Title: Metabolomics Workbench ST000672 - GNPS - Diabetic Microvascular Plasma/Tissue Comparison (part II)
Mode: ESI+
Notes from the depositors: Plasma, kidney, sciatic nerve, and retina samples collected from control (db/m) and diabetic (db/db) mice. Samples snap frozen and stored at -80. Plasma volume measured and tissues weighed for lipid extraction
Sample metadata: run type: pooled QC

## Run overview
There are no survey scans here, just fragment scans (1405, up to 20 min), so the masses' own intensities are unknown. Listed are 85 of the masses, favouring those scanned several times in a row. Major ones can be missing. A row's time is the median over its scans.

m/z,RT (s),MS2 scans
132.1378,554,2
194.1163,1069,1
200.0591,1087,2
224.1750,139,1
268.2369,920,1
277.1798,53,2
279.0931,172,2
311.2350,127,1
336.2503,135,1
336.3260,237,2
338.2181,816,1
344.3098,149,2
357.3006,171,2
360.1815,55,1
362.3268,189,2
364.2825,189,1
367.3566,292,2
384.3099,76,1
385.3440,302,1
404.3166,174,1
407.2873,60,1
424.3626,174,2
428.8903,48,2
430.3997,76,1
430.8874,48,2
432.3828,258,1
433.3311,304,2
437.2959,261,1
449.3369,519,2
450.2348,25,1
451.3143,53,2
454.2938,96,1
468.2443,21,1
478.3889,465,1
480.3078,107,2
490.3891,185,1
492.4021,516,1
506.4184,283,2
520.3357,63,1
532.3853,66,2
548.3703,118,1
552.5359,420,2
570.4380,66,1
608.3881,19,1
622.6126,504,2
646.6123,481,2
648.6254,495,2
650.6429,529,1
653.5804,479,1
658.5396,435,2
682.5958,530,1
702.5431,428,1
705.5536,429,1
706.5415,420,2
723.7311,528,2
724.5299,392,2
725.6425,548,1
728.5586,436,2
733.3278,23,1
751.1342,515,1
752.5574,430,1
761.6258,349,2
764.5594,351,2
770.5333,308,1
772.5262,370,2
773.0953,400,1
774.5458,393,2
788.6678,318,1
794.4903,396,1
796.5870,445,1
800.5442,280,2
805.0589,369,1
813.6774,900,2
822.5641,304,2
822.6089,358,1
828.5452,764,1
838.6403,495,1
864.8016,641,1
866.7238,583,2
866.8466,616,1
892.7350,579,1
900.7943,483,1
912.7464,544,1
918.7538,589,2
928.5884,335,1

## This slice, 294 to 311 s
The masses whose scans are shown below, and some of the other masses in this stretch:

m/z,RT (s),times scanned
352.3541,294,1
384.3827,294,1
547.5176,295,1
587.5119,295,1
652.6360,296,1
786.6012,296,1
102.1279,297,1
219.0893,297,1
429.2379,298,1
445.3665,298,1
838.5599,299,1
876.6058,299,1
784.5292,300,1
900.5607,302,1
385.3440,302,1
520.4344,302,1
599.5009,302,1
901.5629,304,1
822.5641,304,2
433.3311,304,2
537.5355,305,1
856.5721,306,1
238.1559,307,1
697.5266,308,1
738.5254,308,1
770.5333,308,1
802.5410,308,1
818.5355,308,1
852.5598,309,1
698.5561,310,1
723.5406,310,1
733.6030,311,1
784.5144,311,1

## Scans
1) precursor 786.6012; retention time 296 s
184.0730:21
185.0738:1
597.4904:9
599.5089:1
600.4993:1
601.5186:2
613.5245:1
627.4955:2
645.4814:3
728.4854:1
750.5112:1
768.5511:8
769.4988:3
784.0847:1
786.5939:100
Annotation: phosphatidylcholine; PC 36:2; C44H84NO8P; [M+H]+. Sum composition; the individual chains are not resolved.
Assigned peaks: 184.0730: C5H15NO4P+; 601.5186: C39H69O4+; 627.4955: C33H72O8P+; 786.5939: C44H85NO8P+ (precursor)

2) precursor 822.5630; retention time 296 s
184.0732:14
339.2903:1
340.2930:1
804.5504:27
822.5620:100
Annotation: Probably PC 38:6;O, C46H80NO9P, as [M+H]+.
Assigned peaks: 184.0732: C5H15NO4P+; 339.2903: C21H39O3+; 804.5504: C46H79NO8P+ loss of H2O; 822.5620: C46H81NO9P+ (precursor)

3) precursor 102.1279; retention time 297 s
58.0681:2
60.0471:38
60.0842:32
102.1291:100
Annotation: Tentative composition C6H16N+. May be an in-source fragment.

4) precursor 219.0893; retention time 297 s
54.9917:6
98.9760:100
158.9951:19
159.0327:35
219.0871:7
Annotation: Likely metal adduct ion.

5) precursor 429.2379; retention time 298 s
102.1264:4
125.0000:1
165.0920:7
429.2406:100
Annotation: [M+H]+ of C24H32N2O5; a weak lead is Falipamil, COc1ccc(CCN(C)CCCN2Cc3cc(OC)c(OC)cc3C2=O)cc1OC or something close to it.
Assigned peaks: 165.0920: C10H13O2+; 429.2406: C24H33N2O5+ (precursor)
Chance of each structure for C24H32N2O5 [M+H]+: Falipamil, COc1ccc(CCN(C)CCCN2Cc3cc(OC)c(OC)cc3C2=O)cc1OC 37%; other 63%

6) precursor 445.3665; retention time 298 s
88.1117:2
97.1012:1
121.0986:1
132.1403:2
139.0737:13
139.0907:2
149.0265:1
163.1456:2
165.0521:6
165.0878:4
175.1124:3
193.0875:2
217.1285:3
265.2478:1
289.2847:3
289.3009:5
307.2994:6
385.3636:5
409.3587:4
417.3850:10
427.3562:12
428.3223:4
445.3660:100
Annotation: Tentative composition C29H49O3+. A better scan would help confirm this.

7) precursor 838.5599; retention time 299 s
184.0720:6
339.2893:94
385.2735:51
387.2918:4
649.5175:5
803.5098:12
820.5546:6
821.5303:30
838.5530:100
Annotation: Losses from the precursor: NH3 to 821.5303. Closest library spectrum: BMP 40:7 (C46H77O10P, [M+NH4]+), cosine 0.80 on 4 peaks; too weak to name it.

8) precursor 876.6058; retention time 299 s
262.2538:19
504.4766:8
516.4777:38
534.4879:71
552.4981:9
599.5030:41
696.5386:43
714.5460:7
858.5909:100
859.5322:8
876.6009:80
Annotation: Tentatively the lipid Hex2Cer 34:2;O3 (C46H85NO14, [M+H]+).
Assigned peaks: 262.2538: C18H32N+; 504.4766: C33H62NO2+; 516.4777: C34H62NO2+; 534.4879: C34H64NO3+; 552.4981: C34H66NO4+; 858.5909: C46H84NO13+ loss of H2O; 876.6009: C46H86NO14+ (precursor)

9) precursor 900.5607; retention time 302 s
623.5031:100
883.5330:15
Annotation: Ion C47H83NO13P+, likely [M+NH4]+ of C47H79O13P; structure open. Likely class: Glycerophospholipids.
Assigned peaks: 883.5330: C47H80O13P+ loss of NH3

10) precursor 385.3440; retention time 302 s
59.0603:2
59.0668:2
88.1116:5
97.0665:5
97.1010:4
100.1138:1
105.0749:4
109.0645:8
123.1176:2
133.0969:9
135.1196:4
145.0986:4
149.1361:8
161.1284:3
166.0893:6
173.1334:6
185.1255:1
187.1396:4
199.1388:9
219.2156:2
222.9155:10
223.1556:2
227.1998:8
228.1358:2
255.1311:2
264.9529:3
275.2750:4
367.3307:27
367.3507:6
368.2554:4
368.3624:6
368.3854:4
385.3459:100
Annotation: Fragments with one fitting formula: 173.1334 C13H17+, 133.0969 C5H13N2O2+, 123.1176 C9H15+, 97.1010 C7H13+, 88.1116 C5H14N+, 59.0603 C2H7N2+.

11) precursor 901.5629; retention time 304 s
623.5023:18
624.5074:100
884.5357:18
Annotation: Tentative composition C47H83NO13P+. Likely class: Glycerophospholipids. What was isolated is the M+1 isotope of that ion.

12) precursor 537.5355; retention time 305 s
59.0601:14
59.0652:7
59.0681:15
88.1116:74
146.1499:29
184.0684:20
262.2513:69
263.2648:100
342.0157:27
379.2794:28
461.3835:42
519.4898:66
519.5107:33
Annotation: Fragments with one fitting formula: 88.1116 C5H14N+, 59.0601 C2H7N2+.

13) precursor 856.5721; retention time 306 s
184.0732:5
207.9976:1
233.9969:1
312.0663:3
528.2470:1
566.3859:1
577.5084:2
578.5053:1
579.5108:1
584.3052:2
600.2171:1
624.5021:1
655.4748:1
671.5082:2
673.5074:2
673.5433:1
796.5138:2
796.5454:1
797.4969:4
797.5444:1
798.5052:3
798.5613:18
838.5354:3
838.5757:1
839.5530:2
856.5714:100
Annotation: Tentative composition C44H83NNaO13+. This ion alone may not settle the call.

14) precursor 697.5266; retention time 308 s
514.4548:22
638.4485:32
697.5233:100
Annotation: Composition C37H75N2NaO6P+; not identified further.

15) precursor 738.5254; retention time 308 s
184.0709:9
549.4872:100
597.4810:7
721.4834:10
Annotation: [M+NH4]+ of PG 32:1, C38H73O10P (rule-based lipid annotation). Only the total of carbons and double bonds is known.
Assigned peaks: 549.4872: C35H65O4+

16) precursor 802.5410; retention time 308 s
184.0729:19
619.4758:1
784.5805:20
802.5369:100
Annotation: PC 38:8, C46H76NO8P, [M+H]+; phosphatidylcholine by its class-specific fragments.
Assigned peaks: 184.0729: C5H15NO4P+; 802.5369: C46H77NO8P+ (precursor)

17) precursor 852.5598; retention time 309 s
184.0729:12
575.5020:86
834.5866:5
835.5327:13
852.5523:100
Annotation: phosphatidylinositol; PI 34:2; C43H79O13P; [M+NH4]+. Sum composition; the individual chains are not resolved.
Assigned peaks: 575.5020: C37H67O4+; 835.5327: C43H80O13P+ loss of NH3; 852.5523: C43H83NO13P+ (precursor)

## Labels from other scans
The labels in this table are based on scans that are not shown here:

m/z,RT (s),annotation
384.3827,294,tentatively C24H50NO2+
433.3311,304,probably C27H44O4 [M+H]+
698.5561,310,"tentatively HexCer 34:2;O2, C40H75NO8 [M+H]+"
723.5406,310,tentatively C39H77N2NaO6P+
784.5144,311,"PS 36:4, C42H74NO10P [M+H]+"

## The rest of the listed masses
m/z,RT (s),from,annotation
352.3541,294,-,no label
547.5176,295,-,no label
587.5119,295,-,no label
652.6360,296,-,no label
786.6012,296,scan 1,"PC 36:2, C44H84NO8P [M+H]+"
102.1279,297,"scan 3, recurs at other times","tentatively C6H16N+ (perhaps background, or a peak's tail)"
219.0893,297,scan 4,probably a metal adduct ion
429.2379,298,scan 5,"tentatively Falipamil or an isomer, C24H32N2O5 [M+H]+"
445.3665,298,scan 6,tentatively C29H49O3+
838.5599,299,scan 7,no label
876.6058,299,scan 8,"tentatively Hex2Cer 34:2;O3, C46H85NO14 [M+H]+"
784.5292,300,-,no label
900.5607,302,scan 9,probably C47H79O13P [M+NH4]+
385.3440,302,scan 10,no label
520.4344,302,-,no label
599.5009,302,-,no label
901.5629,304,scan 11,perhaps an isotope peak of C47H83NO13P+
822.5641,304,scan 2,"likely PC 38:6;O, C46H80NO9P [M+H]+"
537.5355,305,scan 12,no label
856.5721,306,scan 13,tentatively C44H83NNaO13+
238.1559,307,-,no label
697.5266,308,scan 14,probably C37H75N2NaO6P+
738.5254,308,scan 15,"PG 32:1 or its isomer BMP, C38H73O10P [M+NH4]+"
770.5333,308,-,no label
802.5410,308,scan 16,"PC 38:8, C46H76NO8P [M+H]+"
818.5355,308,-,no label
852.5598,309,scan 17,"PI 34:2, C43H79O13P [M+NH4]+"
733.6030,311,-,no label